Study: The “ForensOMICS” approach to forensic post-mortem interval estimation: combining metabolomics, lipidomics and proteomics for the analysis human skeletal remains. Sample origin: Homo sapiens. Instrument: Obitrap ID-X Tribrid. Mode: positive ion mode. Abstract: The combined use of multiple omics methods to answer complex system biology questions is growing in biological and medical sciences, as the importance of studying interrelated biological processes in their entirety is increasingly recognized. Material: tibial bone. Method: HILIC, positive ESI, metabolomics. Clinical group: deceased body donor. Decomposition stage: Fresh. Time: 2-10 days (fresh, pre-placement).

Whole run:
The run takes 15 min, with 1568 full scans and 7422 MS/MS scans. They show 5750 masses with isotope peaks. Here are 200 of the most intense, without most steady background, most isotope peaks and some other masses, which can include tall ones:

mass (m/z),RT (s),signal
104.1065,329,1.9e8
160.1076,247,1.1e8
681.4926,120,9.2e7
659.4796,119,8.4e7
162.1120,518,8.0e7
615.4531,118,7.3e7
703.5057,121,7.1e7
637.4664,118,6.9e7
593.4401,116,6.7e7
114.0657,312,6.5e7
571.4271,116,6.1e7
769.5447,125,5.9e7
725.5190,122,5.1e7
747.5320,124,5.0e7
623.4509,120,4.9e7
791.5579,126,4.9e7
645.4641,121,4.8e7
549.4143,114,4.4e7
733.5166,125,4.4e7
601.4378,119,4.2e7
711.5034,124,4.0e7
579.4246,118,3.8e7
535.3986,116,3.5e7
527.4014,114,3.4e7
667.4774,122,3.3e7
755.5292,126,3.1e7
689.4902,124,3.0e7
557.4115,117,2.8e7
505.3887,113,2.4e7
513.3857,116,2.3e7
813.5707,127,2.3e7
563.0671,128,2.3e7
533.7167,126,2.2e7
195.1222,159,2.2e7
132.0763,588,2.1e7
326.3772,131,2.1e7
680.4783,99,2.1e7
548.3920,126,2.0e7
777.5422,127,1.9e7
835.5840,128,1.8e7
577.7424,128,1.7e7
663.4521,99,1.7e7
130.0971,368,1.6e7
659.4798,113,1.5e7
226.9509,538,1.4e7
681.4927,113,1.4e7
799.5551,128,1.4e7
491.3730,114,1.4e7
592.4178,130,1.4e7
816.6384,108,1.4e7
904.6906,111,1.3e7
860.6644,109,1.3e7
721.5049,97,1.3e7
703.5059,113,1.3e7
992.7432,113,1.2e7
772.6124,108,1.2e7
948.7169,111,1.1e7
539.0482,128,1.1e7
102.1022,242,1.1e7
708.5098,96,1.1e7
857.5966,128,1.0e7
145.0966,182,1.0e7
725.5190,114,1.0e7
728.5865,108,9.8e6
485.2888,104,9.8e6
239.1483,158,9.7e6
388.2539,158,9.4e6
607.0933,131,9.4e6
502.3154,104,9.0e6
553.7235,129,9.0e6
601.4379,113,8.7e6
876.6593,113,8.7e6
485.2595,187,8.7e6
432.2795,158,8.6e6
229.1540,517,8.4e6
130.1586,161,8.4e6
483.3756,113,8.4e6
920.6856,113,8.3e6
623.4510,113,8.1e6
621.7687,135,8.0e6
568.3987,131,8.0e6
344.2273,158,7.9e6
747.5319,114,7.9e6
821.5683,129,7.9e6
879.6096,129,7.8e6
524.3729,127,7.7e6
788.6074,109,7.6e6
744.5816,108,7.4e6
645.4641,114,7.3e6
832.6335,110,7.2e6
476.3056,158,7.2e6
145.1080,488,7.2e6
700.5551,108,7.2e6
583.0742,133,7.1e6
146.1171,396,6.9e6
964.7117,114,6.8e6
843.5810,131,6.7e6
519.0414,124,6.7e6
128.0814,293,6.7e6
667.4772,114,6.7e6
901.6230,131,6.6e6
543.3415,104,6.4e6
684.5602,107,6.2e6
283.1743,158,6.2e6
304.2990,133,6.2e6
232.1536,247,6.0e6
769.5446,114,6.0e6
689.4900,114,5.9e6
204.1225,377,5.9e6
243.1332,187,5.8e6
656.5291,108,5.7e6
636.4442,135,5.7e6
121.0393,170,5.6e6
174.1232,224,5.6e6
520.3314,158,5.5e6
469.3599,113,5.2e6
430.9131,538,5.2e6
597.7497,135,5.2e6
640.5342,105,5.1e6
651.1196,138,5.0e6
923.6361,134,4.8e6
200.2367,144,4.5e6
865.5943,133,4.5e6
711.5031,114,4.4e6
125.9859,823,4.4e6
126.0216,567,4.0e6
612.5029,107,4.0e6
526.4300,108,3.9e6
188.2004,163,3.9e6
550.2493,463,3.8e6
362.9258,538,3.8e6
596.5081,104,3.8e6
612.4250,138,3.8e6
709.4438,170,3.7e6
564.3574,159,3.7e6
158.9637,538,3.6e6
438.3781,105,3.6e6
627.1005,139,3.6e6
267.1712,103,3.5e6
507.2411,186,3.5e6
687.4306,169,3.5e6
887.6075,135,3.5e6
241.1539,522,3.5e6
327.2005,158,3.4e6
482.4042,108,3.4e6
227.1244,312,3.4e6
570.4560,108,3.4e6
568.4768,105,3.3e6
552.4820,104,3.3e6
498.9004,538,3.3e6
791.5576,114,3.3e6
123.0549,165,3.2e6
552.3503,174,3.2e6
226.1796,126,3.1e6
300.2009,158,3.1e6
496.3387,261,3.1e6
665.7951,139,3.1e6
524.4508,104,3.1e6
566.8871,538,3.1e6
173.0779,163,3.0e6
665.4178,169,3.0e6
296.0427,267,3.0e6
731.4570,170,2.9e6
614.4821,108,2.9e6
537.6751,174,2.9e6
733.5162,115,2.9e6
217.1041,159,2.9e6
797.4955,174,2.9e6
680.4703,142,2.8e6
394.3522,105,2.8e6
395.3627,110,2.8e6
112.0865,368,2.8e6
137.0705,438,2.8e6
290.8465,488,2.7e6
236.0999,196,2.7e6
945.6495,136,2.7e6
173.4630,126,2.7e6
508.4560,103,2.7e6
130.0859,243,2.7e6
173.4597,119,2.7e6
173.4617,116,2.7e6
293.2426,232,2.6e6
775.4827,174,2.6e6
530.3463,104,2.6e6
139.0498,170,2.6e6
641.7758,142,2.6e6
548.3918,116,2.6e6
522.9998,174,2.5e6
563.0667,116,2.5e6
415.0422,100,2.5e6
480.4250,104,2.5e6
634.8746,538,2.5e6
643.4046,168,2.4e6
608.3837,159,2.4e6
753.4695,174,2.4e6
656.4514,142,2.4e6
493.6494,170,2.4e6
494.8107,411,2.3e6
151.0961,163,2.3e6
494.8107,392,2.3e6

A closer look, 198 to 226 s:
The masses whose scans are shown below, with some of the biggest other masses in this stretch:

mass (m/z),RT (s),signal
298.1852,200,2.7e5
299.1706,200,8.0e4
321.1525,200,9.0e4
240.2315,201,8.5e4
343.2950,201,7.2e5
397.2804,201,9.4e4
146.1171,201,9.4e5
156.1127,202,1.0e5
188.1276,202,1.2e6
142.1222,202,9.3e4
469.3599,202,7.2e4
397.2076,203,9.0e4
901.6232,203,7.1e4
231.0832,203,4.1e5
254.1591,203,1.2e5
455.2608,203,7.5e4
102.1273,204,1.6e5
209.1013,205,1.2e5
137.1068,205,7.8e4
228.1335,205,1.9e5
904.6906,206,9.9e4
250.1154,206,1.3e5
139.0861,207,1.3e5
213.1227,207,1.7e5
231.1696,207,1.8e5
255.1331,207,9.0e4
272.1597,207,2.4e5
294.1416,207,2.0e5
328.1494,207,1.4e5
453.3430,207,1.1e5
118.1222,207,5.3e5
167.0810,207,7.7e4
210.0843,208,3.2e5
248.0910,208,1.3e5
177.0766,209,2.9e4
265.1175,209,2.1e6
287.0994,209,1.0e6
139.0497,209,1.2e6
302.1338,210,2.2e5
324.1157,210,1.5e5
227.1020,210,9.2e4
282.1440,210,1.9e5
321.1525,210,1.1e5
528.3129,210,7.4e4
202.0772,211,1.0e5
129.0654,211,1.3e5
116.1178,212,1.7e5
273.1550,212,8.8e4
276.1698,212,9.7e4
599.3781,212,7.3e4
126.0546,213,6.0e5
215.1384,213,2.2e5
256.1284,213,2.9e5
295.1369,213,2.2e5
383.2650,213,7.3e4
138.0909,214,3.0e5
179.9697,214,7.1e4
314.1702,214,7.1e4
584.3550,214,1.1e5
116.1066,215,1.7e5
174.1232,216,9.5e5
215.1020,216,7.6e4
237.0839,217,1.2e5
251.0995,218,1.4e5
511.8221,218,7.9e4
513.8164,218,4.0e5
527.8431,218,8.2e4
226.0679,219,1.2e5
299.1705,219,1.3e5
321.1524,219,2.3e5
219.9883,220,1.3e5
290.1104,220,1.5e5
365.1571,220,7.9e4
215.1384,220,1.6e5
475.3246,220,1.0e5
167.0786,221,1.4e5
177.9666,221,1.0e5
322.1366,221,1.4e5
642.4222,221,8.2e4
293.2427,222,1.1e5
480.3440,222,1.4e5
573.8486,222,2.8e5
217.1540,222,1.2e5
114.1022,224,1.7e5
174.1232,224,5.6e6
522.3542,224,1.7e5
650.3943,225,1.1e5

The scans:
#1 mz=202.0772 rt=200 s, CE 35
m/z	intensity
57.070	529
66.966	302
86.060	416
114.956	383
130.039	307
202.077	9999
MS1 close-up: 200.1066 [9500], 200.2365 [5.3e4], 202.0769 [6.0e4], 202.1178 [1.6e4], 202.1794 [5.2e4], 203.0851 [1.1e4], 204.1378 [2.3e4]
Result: Reads as inorganic or metal-containing ion. A better scan would help confirm this. Estimated probability 0.78. The spectrum may be mixed.

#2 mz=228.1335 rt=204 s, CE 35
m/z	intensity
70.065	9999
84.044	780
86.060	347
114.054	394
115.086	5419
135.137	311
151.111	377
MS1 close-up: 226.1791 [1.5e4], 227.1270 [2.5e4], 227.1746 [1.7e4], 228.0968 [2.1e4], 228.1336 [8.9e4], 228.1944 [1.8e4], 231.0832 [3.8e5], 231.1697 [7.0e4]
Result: [M+H]+ of C10H17N3O3; a weak lead is 1-[2-(propanoylamino)acetyl]pyrrolidine-2-carboxamide, CCC(=O)NCC(=O)N1CCCC1C(N)=O or something close to it. Estimated probability 0.51. Class: Carboxylic acids and derivatives.
Peaks: 70.065 C4H8N+; 84.044 C4H6NO+; 115.086 C5H11N2O+

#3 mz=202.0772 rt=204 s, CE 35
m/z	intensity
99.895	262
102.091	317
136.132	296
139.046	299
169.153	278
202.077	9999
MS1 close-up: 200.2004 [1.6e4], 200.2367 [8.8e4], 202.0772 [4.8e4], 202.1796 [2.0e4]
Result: Reads as inorganic or metal-containing ion. A better scan would help confirm this. Estimated probability 0.78.

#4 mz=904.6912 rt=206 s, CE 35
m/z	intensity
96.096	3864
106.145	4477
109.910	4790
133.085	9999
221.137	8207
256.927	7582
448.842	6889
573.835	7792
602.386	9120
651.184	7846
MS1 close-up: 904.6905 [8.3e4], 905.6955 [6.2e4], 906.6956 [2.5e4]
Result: Tentative composition C46H98NO15+. A better scan would help confirm this. Some main peaks are unassigned, so the spectrum may be mixed.

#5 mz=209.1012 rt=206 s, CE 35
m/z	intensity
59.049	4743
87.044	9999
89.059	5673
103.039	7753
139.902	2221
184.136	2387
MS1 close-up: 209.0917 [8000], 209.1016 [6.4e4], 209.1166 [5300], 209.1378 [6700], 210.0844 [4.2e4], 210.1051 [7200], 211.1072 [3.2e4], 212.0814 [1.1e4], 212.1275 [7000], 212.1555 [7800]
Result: Tentative composition C8H17O6+. Estimated probability 0.63.
Peaks: 59.049 C3H7O+; 87.044 C4H7O2+; 89.059 C4H9O2+; 103.039 C4H7O3+

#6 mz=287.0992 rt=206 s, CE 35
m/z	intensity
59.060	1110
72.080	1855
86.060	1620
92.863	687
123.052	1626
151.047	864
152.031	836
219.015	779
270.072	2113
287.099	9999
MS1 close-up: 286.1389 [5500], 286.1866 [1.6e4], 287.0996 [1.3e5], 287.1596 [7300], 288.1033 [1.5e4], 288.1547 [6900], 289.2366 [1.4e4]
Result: C13H16N2O4, seen as [M+Na]+; assigned to Phenylacetylglutamine, NC(=O)CCC(NC(=O)Cc1ccccc1)C(=O)O. Estimated probability 0.97. Class: Carboxylic acids and derivatives.
Structure candidates for C13H16N2O4 [M+Na]+, most likely first: 97% Phenylacetylglutamine, NC(=O)CCC(NC(=O)Cc1ccccc1)C(=O)O; 3% not listed
Peaks: 59.060 C2H7N2+; 72.080 C4H10N+; 86.060 C4H8NO+; 123.052 C4H8N2NaO+; 151.047 C5H8N2NaO2+; 152.031 C5H7NNaO3+; 270.072 C13H13NNaO4+ (NH3 lost); 287.099 C13H16N2NaO4+ precursor

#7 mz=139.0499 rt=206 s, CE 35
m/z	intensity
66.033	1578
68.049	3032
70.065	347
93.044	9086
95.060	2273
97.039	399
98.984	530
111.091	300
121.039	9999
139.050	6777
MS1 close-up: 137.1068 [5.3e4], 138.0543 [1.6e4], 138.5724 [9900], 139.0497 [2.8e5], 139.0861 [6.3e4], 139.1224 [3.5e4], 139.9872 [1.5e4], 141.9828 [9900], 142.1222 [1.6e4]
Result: [M+H]+ of Urocanic acid (C6H6N2O2); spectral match. O=C(O)C=Cc1cnc[nH]1 A positional isomer or stereoisomer could give the same spectrum. (Organoheterocyclic compounds / Azoles).
Peaks: 66.033 C4H4N+ (C2H3NO2 lost); 68.049 C4H6N+ (C2HNO2 lost); 93.044 C5H5N2+ (CH2O2 lost); 95.060 C5H7N2+ (CO2 lost); 97.039 C4H5N2O+ (C2H2O lost); 121.039 C6H5N2O+ (H2O lost); 139.050 C6H7N2O2+ precursor

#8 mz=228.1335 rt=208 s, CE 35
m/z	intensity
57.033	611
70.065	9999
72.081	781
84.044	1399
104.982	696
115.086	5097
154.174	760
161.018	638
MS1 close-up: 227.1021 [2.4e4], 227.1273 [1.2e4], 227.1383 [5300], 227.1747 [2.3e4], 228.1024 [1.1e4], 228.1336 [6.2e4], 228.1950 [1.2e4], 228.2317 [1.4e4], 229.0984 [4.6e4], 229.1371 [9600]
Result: Likely formula C10H17N3O3 ([M+H]+, ion C10H18N3O3+). Estimated probability 0.97. Class: Carboxylic acids and derivatives.
Structure candidates for C10H17N3O3 [M+H]+, most likely first: 51% 1-[2-(propanoylamino)acetyl]pyrrolidine-2-carboxamide, CCC(=O)NCC(=O)N1CCCC1C(N)=O; 49% not listed
Peaks: 57.033 C3H5O+; 70.065 C4H8N+; 72.081 C4H10N+; 84.044 C4H6NO+; 115.086 C5H11N2O+

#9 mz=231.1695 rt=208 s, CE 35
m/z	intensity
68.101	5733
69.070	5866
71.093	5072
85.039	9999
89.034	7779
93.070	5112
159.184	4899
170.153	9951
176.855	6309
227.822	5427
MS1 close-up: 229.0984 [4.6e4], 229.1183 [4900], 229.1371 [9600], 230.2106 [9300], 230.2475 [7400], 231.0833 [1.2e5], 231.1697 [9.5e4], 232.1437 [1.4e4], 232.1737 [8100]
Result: Tentative composition C11H23N2O3+. A better scan would help confirm this. Estimated probability 0.84. The spectrum may be mixed.
Peaks: 69.070 C5H9+; 85.039 C3H5N2O+; 89.034 C2H5N2O2+; 93.070 C7H9+; 170.153 C10H20NO+ (CH3NO2 lost)

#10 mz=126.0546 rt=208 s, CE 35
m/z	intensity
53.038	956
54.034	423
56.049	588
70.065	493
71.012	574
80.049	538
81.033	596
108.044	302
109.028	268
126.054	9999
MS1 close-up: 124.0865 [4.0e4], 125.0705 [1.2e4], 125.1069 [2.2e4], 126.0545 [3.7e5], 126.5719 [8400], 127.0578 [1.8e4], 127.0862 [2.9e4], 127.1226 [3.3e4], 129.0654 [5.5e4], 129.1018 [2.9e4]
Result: Composition C6H8NO2+; not identified further. Estimated probability 1.00.
Peaks: 53.038 C4H5+ (C2H3NO2 lost); 54.034 C3H4N+ (C3H4O2 lost); 56.049 C3H6N+ (C3H2O2 lost); 70.065 C4H8N+ (C2O2 lost); 71.012 C3H3O2+ (C3H5N lost); 80.049 C5H6N+ (CH2O2 lost); 81.033 C5H5O+ (CH3NO lost); 108.044 C6H6NO+ (H2O lost); 109.028 C6H5O2+ (NH3 lost); 126.054 C6H8NO2+ precursor

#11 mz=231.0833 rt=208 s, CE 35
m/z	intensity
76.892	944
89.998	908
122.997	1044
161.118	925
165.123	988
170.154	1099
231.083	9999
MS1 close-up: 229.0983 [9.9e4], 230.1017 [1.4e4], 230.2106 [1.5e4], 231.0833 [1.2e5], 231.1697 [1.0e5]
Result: Tentative composition C8H16NaO6+. This ion alone may not settle the call.

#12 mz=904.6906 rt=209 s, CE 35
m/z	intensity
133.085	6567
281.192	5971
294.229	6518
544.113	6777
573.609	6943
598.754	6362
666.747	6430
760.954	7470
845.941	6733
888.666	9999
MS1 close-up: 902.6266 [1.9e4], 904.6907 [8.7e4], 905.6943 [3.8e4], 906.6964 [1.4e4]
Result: Tentative composition C46H98NO15+. A better scan would help confirm this. Some main peaks are unassigned, so the spectrum may be mixed.

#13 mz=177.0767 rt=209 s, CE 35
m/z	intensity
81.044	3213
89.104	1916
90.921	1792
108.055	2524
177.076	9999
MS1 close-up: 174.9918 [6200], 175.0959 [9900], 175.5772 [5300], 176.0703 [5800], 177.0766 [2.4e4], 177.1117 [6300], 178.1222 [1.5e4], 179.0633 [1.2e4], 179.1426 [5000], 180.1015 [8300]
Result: Likely formula C8H8N4O ([M+H]+, ion C8H9N4O+). Estimated probability 0.82.
Structure candidates for C8H8N4O [M+H]+, most likely first: 6% 3-(3-methyl-1,2-oxazol-5-yl)pyrazin-2-amine, Cc1cc(-c2nccnc2N)on1; 3% 1-(1-methylimidazol-4-yl)pyrazole-4-carbaldehyde, Cn1cnc(-n2cc(C=O)cn2)c1; 3% 2-(1-methylimidazol-4-yl)-1H-pyrimidin-6-one, Cn1cnc(-c2nccc(=O)[nH]2)c1; 88% not listed
Peaks: 81.044 C4H5N2+ (C4H4N2O lost); 108.055 C5H6N3+ (C3H3NO lost); 177.076 C8H9N4O+ precursor

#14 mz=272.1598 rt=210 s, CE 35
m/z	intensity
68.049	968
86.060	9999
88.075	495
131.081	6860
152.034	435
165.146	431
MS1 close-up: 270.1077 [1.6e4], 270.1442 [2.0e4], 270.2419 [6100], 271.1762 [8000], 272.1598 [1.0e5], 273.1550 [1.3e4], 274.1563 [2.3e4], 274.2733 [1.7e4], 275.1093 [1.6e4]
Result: Likely formula C12H21N3O4 ([M+H]+, ion C12H22N3O4+). Estimated probability 1.00. Class: Carboxylic acids and derivatives.
Peaks: 68.049 C4H6N+; 86.060 C4H8NO+; 88.075 C4H10NO+; 131.081 C5H11N2O2+

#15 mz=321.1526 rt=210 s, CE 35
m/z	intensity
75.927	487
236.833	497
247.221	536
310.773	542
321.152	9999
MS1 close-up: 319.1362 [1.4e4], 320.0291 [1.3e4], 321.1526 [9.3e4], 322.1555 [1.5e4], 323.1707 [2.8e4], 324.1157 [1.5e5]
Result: Composition C13H22N4NaO4+; not identified further. This ion alone may not settle the call.

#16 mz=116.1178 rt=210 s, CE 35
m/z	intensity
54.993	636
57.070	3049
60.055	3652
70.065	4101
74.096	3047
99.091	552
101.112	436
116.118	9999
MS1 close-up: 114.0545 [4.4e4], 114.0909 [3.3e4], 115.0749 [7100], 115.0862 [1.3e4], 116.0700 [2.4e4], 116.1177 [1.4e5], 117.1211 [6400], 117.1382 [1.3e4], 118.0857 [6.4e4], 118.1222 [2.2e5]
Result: Likely formula C5H13N3 ([M+H]+, ion C5H14N3+). Estimated probability 0.99. Class: Organonitrogen compounds.
Structure candidates for C5H13N3 [M+H]+, most likely first: 22% 2-butylguanidine, CCCCN=C(N)N; 78% not listed
Peaks: 57.070 C4H9+ (CH5N3 lost); 70.065 C4H8N+ (CH6N2 lost); 74.096 C4H12N+ (CH2N2 lost); 99.091 C5H11N2+ (NH3 lost); 116.118 C5H14N3+ precursor

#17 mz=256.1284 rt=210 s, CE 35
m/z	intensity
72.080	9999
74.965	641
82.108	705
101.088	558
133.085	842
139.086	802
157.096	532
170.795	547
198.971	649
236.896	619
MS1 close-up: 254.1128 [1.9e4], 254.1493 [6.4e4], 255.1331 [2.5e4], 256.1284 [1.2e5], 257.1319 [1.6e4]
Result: Tentative composition C11H18N3O4+. Estimated probability 0.79.
Peaks: 72.080 C4H10N+; 133.085 C6H13O3+; 139.086 C7H11N2O+; 157.096 C7H13N2O2+ (C4H5NO2 lost)

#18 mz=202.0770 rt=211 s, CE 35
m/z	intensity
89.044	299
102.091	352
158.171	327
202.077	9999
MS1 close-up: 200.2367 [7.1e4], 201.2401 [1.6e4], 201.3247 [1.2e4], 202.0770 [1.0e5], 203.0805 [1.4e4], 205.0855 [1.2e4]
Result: Reads as inorganic or metal-containing ion. A better scan would help confirm this. Estimated probability 0.78.

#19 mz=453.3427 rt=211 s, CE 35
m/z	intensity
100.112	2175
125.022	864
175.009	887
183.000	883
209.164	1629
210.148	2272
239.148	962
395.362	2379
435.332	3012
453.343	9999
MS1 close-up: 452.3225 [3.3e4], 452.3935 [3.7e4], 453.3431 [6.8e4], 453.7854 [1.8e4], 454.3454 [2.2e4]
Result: Composition C24H45N4O4+; not identified further. Estimated probability 0.97. Class: Lactams. A better scan would help confirm this.
Peaks: 100.112 C6H14N+; 125.022 C6H5O3+; 209.164 C12H21N2O+; 210.148 C12H20NO2+; 435.332 C24H43N4O3+ (H2O lost); 453.343 C24H45N4O4+ precursor

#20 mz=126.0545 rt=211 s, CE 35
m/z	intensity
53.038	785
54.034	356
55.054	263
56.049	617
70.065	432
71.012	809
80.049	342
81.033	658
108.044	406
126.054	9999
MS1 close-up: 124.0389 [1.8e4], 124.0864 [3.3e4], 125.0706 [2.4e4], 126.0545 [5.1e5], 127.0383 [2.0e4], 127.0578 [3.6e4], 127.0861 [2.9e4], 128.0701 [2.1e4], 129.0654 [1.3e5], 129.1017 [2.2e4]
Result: Likely formula C6H7NO2 ([M+H]+, ion C6H8NO2+). Estimated probability 0.99.
Structure candidates for C6H7NO2 [M+H]+, most likely first: 6% 2-methyl-4H-1,4-oxazepin-5-one, CC1=CNC(=O)C=CO1; 4% Cc1occc(=O)c1N (in silico); 3% Cc1c(N)occc1=O (in silico); 87% not listed
Peaks: 53.038 C4H5+ (C2H3NO2 lost); 54.034 C3H4N+ (C3H4O2 lost); 55.054 C4H7+ (C2HNO2 lost); 56.049 C3H6N+ (C3H2O2 lost); 70.065 C4H8N+ (C2O2 lost); 71.012 C3H3O2+ (C3H5N lost); 80.049 C5H6N+ (CH2O2 lost); 81.033 C5H5O+ (CH3NO lost); 108.044 C6H6NO+ (H2O lost); 126.054 C6H8NO2+ precursor

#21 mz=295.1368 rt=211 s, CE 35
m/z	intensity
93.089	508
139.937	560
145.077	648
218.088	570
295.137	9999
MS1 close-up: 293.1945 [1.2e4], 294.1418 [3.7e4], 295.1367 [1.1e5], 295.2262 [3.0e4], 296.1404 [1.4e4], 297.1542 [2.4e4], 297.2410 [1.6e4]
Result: Composition C11H20N4NaO4+; not identified further. This ion alone may not settle the call.

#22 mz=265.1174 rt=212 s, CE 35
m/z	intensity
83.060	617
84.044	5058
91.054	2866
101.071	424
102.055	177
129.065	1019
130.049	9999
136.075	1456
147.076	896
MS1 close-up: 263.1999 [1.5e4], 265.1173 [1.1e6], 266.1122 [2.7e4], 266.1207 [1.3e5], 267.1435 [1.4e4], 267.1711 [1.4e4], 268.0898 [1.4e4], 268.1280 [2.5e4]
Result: Comes out with scan 6, and together they fit one molecule, C13H16N2O4, as [M+Na]+ there and [M+H]+ here. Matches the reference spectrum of Phenylacetylglutamine. Formula C13H16N2O4, ion [M+H]+, structure N=C(O)CCC(N=C(O)Cc1ccccc1)C(=O)O. Stereochemistry is not determined. Compound class: Organic acids and derivatives / Carboxylic acids and derivatives.
Peaks: 83.060 C4H7N2+; 84.044 C4H6NO+; 91.054 C7H7+ benzyl/tropylium; 101.071 C4H9N2O+; 102.055 C4H8NO2+; 129.065 C5H9N2O2+; 130.049 C5H8NO3+ (*C(CCC(=N)O)C(=O)O); 136.075 C8H10NO+ (*N=C(O)Cc1ccccc1); 147.076 C5H11N2O3+

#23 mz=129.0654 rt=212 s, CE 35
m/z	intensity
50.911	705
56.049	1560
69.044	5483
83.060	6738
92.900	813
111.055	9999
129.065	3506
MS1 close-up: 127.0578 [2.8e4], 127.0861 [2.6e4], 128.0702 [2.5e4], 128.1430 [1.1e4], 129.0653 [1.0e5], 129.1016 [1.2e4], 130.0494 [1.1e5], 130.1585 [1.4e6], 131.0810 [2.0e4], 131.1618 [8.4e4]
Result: Likely formula C5H8N2O2 ([M+H]+, ion C5H9N2O2+). Estimated probability 0.84.
Structure candidates for C5H8N2O2 [M+H]+, most likely first: 20% 2-(4,5-dihydro-1H-imidazol-5-yl)acetic acid, O=C(O)CC1CN=CN1; 80% not listed
Peaks: 56.049 C3H6N+ (C2H3NO2 lost); 69.044 C3H5N2+ (C2H4O2 lost); 83.060 C4H7N2+ (CH2O2 lost); 111.055 C5H7N2O+ (H2O lost); 129.065 C5H9N2O2+ precursor

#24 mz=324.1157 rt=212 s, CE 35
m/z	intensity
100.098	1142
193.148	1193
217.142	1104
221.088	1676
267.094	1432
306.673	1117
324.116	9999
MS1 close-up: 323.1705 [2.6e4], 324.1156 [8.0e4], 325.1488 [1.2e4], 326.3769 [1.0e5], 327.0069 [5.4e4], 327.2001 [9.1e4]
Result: [M+Na]+ of C12H19N3O6; a weak lead is Glypromate, NCC(=O)N1CCCC1C(=O)NC(CCC(=O)O)C(=O)O or something close to it. Estimated probability 0.52.
Peaks: 221.088 C9H14N2NaO3+; 267.094 C10H16N2NaO5+ (C2H3NO lost); 324.116 C12H19N3NaO6+ precursor

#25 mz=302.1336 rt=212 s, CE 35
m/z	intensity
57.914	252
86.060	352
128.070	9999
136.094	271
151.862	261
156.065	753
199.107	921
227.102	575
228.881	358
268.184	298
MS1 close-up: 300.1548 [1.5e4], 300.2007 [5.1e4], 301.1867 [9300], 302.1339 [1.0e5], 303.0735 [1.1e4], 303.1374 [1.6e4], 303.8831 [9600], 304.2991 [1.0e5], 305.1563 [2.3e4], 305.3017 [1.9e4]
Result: Elutes with scan 24, and the two masses fit one molecule, C12H19N3O6, as [M+Na]+ there and [M+H]+ here. The ion is then C12H20N3O6+.
Structure candidates for C12H19N3O6 [M+H]+, most likely first: 21% COC(=O)N1CCCC1C(=O)NC(C)C(=O)NCC(=O)O (in silico); 79% not listed
Peaks: 128.070 C6H10NO2+; 156.065 C7H10NO3+; 199.107 C9H15N2O3+; 227.102 C10H15N2O4+ (C2H5NO2 lost)

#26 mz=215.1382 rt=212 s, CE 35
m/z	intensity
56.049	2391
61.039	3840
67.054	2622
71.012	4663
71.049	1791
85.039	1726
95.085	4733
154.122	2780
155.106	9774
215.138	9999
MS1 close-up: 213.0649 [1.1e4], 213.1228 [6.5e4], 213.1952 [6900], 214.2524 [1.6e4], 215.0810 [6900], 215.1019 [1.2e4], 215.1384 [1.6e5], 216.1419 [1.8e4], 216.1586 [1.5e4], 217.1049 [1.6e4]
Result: Tentatively Dethiobiotin, CC1NC(=O)NC1CCCCCC(=O)O (C10H18N2O3, [M+H]+). Estimated probability 0.56.
Structure candidates for C10H18N2O3 [M+H]+, most likely first: 56% Dethiobiotin, CC1NC(=O)NC1CCCCCC(=O)O; 44% not listed
Peaks: 56.049 C3H6N+; 67.054 C5H7+; 71.012 C3H3O2+; 71.049 C4H7O+; 85.039 C3H5N2O+; 95.085 C7H11+; 154.122 C9H16NO+ (CH3NO2 lost); 155.106 C9H15O2+ (CH4N2O lost); 215.138 C10H19N2O3+ precursor

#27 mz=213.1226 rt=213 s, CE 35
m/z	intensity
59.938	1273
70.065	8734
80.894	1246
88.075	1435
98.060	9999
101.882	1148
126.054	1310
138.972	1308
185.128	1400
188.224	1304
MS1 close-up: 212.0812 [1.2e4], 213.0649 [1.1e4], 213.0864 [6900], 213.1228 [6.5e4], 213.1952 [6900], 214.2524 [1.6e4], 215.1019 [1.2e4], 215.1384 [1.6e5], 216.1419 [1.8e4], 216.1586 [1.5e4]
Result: Likely formula C10H16N2O3 ([M+H]+, ion C10H17N2O3+). Estimated probability 0.95. Class: Carboxylic acids and derivatives.
Structure candidates for C10H16N2O3 [M+H]+, most likely first: 31% 2-(morpholine-4-carbonyl)pyrrolidine-1-carbaldehyde, O=CN1CCCC1C(=O)N1CCOCC1; 69% not listed
Peaks: 70.065 C4H8N+; 88.075 C4H10NO+; 98.060 C5H8NO+; 126.054 C6H8NO2+ (C4H9NO lost); 185.128 C9H17N2O2+ (CO lost)

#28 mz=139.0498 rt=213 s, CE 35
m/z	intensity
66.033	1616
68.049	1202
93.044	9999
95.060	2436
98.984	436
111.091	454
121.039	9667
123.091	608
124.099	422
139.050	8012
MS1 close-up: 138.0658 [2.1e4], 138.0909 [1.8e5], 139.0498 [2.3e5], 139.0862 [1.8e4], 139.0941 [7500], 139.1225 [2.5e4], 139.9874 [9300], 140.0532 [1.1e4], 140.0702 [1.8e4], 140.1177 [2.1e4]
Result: Urocanic acid, C6H6N2O2, [M+H]+, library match (level 2). SMILES C(=CC(=O)O)c1cnc[nH]1. Belongs to Organoheterocyclic compounds > Azoles.
Peaks: 66.033 C4H4N+ (C2H3NO2 lost); 68.049 C4H6N+ (C2HNO2 lost); 93.044 C5H5N2+ (CH2O2 lost); 95.060 C5H7N2+ (CO2 lost); 121.039 C6H5N2O+ (H2O lost); 139.050 C6H7N2O2+ precursor

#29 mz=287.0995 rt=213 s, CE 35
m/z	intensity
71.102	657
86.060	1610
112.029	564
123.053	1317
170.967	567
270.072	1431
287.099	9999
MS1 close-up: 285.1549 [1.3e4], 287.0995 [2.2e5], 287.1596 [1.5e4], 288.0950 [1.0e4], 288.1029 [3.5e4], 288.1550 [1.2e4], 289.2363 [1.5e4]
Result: [M+Na]+ of C13H16N2O4, probably Phenylacetylglutamine, NC(=O)CCC(NC(=O)Cc1ccccc1)C(=O)O. Estimated probability 0.81. Class: Carboxylic acids and derivatives.
Structure candidates for C13H16N2O4 [M+Na]+, most likely first: 81% Phenylacetylglutamine, NC(=O)CCC(NC(=O)Cc1ccccc1)C(=O)O; 19% not listed
Peaks: 86.060 C4H8NO+; 123.053 C4H8N2NaO+; 270.072 C13H13NNaO4+ (NH3 lost); 287.099 C13H16N2NaO4+ precursor

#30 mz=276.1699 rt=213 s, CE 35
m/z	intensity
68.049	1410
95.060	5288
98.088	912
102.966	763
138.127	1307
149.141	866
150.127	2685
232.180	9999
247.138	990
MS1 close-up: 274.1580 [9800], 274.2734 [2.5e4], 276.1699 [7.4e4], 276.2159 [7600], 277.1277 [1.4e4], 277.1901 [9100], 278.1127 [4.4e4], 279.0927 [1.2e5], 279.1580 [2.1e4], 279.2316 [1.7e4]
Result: Composition C15H22N3O2+; not identified further. Estimated probability 0.95.
Structure candidates for C15H21N3O2 [M+H]+, most likely first: 12% CCCCCc1cccn1C(Cc1cnc[nH]1)C(=O)O (in silico); 88% not listed
Peaks: 68.049 C4H6N+; 95.060 C5H7N2+; 138.127 C9H16N+; 150.127 C10H16N+; 232.180 C14H22N3+ (CO2 lost)

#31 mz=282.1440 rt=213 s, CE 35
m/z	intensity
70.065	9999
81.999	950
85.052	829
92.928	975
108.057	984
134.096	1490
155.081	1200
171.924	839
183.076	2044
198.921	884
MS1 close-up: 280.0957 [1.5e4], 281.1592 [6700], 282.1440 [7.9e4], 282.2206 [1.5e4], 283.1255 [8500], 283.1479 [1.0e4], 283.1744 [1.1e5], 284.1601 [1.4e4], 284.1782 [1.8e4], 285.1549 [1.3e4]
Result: Tentative composition C13H20N3O4+. A better scan would help confirm this. Estimated probability 0.87.
Peaks: 70.065 C4H8N+; 134.096 C9H12N+; 155.081 C7H11N2O2+; 183.076 C8H11N2O3+ (C5H9NO lost)

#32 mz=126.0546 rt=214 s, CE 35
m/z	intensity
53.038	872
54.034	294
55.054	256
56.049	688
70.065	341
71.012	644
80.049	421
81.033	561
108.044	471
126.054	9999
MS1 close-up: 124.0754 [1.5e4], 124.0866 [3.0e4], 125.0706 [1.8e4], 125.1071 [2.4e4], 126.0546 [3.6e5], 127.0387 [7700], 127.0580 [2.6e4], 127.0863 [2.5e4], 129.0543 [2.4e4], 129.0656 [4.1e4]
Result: Composition C6H8NO2+; not identified further. Estimated probability 1.00.
Peaks: 53.038 C4H5+ (C2H3NO2 lost); 54.034 C3H4N+ (C3H4O2 lost); 55.054 C4H7+ (C2HNO2 lost); 56.049 C3H6N+ (C3H2O2 lost); 70.065 C4H8N+ (C2O2 lost); 71.012 C3H3O2+ (C3H5N lost); 80.049 C5H6N+ (CH2O2 lost); 81.033 C5H5O+ (CH3NO lost); 108.044 C6H6NO+ (H2O lost); 126.054 C6H8NO2+ precursor

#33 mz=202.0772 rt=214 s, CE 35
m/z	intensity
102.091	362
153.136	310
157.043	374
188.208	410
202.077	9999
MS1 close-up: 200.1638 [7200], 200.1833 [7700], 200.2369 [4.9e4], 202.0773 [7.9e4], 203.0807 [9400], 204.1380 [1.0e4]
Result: Reads as inorganic or metal-containing ion. A better scan would help confirm this. Estimated probability 0.78.

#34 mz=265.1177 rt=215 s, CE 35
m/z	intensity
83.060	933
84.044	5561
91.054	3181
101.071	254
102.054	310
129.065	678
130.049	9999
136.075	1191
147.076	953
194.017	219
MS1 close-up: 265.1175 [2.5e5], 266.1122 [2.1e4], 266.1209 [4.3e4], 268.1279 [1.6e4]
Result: Comes out with scan 6, and together they fit one molecule, C13H16N2O4, as [M+Na]+ there and [M+H]+ here. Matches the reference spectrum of Phenylacetylglutamine. Formula C13H16N2O4, ion [M+H]+, structure N=C(O)CCC(N=C(O)Cc1ccccc1)C(=O)O. Regioisomers cannot be ruled out by MS2. Class: Carboxylic acids and derivatives.
Peaks: 83.060 C4H7N2+; 84.044 C4H6NO+; 91.054 C7H7+ benzyl/tropylium; 101.071 C4H9N2O+; 102.054 C4H8NO2+; 129.065 C5H9N2O2+; 130.049 C5H8NO3+ (*C(CCC(=N)O)C(=O)O); 136.075 C8H10NO+ (*N=C(O)Cc1ccccc1); 147.076 C5H11N2O3+

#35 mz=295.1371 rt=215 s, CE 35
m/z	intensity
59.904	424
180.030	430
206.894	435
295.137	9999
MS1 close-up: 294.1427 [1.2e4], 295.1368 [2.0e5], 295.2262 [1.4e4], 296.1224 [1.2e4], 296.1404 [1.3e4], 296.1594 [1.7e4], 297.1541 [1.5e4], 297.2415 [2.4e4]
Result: Composition C11H20N4NaO4+; not identified further. This ion alone may not settle the call.

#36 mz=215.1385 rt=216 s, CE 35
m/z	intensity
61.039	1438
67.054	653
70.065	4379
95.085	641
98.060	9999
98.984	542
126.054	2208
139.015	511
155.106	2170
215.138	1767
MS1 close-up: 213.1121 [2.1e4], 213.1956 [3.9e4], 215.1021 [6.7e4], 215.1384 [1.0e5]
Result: Likely formula C10H18N2O3 ([M+H]+, ion C10H19N2O3+). Estimated probability 0.95.
Structure candidates for C10H18N2O3 [M+H]+, most likely first: 35% Dethiobiotin, CC1NC(=O)NC1CCCCCC(=O)O; 5% COC(=O)CC1NC(=O)NC1CC(C)C; 4% CCCCCCC(=O)CC(=O)NC(N)=O (in silico); 56% not listed
Peaks: 67.054 C5H7+; 70.065 C4H8N+; 95.085 C7H11+; 98.060 C5H8NO+; 126.054 C6H8NO2+ (C4H11NO lost); 155.106 C9H15O2+ (CH4N2O lost); 215.138 C10H19N2O3+ precursor

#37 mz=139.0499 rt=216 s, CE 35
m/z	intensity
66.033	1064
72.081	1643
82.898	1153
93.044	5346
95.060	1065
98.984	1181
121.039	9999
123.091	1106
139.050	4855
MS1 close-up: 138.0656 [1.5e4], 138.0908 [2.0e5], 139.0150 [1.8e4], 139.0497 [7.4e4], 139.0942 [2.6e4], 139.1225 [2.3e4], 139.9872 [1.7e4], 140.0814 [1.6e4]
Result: Tentatively Urocanic acid, O=C(O)C=Cc1cnc[nH]1 (C6H6N2O2, [M+H]+). Estimated probability 0.63. Class: Azoles.
Structure candidates for C6H6N2O2 [M+H]+, most likely first: 63% Urocanic acid, O=C(O)C=Cc1cnc[nH]1; 37% not listed
Peaks: 66.033 C4H4N+ (C2H3NO2 lost); 93.044 C5H5N2+ (CH2O2 lost); 95.060 C5H7N2+ (CO2 lost); 121.039 C6H5N2O+ (H2O lost); 139.050 C6H7N2O2+ precursor

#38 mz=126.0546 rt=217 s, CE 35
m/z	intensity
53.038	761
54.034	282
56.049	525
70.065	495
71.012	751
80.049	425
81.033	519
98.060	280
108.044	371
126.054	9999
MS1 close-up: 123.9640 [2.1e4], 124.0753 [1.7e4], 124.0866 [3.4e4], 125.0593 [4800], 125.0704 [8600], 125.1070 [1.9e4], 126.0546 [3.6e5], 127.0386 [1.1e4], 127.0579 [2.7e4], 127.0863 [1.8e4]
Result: Composition C6H8NO2+; not identified further. Estimated probability 1.00.
Peaks: 53.038 C4H5+ (C2H3NO2 lost); 54.034 C3H4N+ (C3H4O2 lost); 56.049 C3H6N+ (C3H2O2 lost); 70.065 C4H8N+ (C2O2 lost); 71.012 C3H3O2+ (C3H5N lost); 80.049 C5H6N+ (CH2O2 lost); 81.033 C5H5O+ (CH3NO lost); 98.060 C5H8NO+ (CO lost); 108.044 C6H6NO+ (H2O lost); 126.054 C6H8NO2+ precursor

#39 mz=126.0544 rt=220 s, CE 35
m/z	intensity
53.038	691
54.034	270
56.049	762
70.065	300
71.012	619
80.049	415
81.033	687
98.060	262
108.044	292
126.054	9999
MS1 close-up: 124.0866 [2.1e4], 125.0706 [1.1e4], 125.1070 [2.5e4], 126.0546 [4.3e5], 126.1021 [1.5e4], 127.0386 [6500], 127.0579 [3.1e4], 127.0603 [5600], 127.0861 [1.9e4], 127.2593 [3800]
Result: Composition C6H8NO2+; not identified further. Estimated probability 1.00.
Peaks: 53.038 C4H5+ (C2H3NO2 lost); 54.034 C3H4N+ (C3H4O2 lost); 56.049 C3H6N+ (C3H2O2 lost); 70.065 C4H8N+ (C2O2 lost); 71.012 C3H3O2+ (C3H5N lost); 80.049 C5H6N+ (CH2O2 lost); 81.033 C5H5O+ (CH3NO lost); 98.060 C5H8NO+ (CO lost); 108.044 C6H6NO+ (H2O lost); 126.054 C6H8NO2+ precursor

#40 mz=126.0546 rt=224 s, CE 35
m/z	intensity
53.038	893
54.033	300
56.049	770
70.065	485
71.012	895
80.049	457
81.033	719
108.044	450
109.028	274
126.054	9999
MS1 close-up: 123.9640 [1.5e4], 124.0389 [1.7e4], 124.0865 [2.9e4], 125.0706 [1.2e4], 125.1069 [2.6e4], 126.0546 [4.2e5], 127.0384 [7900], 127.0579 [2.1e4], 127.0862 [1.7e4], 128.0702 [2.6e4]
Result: Composition C6H8NO2+; not identified further. Estimated probability 1.00.
Peaks: 53.038 C4H5+ (C2H3NO2 lost); 54.033 C3H4N+ (C3H4O2 lost); 56.049 C3H6N+ (C3H2O2 lost); 70.065 C4H8N+ (C2O2 lost); 71.012 C3H3O2+ (C3H5N lost); 80.049 C5H6N+ (CH2O2 lost); 81.033 C5H5O+ (CH3NO lost); 108.044 C6H6NO+ (H2O lost); 109.028 C6H5O2+ (NH3 lost); 126.054 C6H8NO2+ precursor

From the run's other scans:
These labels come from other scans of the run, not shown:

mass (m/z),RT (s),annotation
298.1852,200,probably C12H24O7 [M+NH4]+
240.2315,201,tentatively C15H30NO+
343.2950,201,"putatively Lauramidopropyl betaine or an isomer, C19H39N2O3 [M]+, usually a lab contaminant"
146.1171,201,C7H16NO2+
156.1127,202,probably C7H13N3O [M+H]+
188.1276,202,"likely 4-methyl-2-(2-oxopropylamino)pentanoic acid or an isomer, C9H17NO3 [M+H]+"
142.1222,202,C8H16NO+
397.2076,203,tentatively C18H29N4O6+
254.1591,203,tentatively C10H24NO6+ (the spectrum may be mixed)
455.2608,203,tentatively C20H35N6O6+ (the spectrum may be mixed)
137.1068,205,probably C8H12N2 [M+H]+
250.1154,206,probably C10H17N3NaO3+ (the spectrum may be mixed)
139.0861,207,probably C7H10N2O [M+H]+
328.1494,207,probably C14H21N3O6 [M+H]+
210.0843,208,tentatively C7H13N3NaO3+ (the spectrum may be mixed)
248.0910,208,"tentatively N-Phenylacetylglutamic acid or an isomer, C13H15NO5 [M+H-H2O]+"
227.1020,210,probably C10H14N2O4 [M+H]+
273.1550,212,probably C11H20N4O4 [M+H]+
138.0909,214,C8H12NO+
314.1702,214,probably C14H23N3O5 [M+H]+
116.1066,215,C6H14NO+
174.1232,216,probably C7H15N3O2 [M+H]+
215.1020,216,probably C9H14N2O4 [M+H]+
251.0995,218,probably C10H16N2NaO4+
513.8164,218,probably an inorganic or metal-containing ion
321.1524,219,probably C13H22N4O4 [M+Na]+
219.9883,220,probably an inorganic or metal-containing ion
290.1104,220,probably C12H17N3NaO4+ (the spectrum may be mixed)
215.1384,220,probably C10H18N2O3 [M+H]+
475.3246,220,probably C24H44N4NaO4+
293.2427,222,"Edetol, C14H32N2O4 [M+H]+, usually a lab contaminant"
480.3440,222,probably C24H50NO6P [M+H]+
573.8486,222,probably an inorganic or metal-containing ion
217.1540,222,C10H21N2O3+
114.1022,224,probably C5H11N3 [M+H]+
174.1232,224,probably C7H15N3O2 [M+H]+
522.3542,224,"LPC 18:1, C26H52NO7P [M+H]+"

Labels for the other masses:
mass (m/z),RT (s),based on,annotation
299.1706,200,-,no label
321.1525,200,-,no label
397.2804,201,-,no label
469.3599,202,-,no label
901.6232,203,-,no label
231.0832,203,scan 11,tentatively C8H16NaO6+
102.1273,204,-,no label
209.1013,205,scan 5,tentatively C8H17O6+
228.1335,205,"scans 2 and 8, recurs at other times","tentatively 1-[2-(propanoylamino)acetyl]pyrrolidine-2-carboxamide or an isomer, C10H17N3O3 [M+H]+ (perhaps background, or a peak's tail)"
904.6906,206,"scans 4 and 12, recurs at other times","tentatively C46H98NO15+ (the spectrum may be mixed) (perhaps background, or a peak's tail)"
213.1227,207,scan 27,probably C10H16N2O3 [M+H]+
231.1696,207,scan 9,tentatively C11H23N2O3+ (the spectrum may be mixed)
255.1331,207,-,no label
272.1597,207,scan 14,probably C12H21N3O4 [M+H]+
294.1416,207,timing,probably [M+Na]+ of the molecule that gives 272.1597 (C12H21N3O4)
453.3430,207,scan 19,probably C24H45N4O4+
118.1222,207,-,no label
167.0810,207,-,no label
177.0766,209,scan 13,probably C8H8N4O [M+H]+
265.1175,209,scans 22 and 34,"putatively Phenylacetylglutamine, C13H16N2O4 [M+H]+"
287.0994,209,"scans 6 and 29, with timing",probably [M+Na]+ of the molecule that gives 265.1175 (putatively Phenylacetylglutamine)
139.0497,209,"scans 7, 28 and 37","putatively Urocanic acid, C6H6N2O2 [M+H]+"
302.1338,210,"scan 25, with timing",probably [M+H]+ of the molecule that gives 324.1157 (tentatively Glypromate or an isomer)
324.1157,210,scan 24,"tentatively Glypromate or an isomer, C12H19N3O6 [M+Na]+"
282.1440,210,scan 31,tentatively C13H20N3O4+
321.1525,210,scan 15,probably C13H22N4NaO4+
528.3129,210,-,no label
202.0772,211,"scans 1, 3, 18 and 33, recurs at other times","probably an inorganic or metal-containing ion (perhaps background, or a peak's tail)"
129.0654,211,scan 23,probably C5H8N2O2 [M+H]+
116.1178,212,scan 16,probably C5H13N3 [M+H]+
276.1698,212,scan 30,C15H22N3O2+
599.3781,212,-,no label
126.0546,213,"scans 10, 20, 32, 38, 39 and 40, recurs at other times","probably C6H7NO2 [M+H]+ (perhaps background, or a peak's tail)"
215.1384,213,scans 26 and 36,"tentatively Dethiobiotin, C10H18N2O3 [M+H]+"
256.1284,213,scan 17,tentatively C11H18N3O4+
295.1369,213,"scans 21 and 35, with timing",probably [M+Na]+ of the molecule that gives 273.1550 (C11H20N4O4)
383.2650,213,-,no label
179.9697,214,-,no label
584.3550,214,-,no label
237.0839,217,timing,probably [M+Na]+ of the molecule that gives 215.1020 (C9H14N2O4)
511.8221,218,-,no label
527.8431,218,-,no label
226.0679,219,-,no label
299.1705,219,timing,probably [M+H]+ of the molecule that gives 321.1524 (C13H22N4O4)
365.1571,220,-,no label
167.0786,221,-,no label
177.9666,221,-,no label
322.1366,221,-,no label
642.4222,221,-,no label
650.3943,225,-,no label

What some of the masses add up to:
- At 207 s, 2 masses probably come from one molecule, C12H21N3O4: 272.1597 [M+H]+ and 294.1416 [M+Na]+.
- At 209 s, 2 masses probably come from one molecule, putatively Phenylacetylglutamine (C13H16N2O4): 265.1175 [M+H]+ and 287.0994 [M+Na]+.
- At 210 s, 2 masses probably come from one molecule, tentatively Glypromate or an isomer (C12H19N3O6): 324.1157 [M+Na]+ and 302.1338 [M+H]+.
- At 212 s, 2 masses probably come from one molecule, C11H20N4O4: 273.1550 [M+H]+ and 295.1369 [M+Na]+.
- At 216 s, 2 masses probably come from one molecule, C9H14N2O4: 215.1020 [M+H]+ and 237.0839 [M+Na]+.
- At 219 s, 2 masses probably come from one molecule, C13H22N4O4: 321.1524 [M+Na]+ and 299.1705 [M+H]+.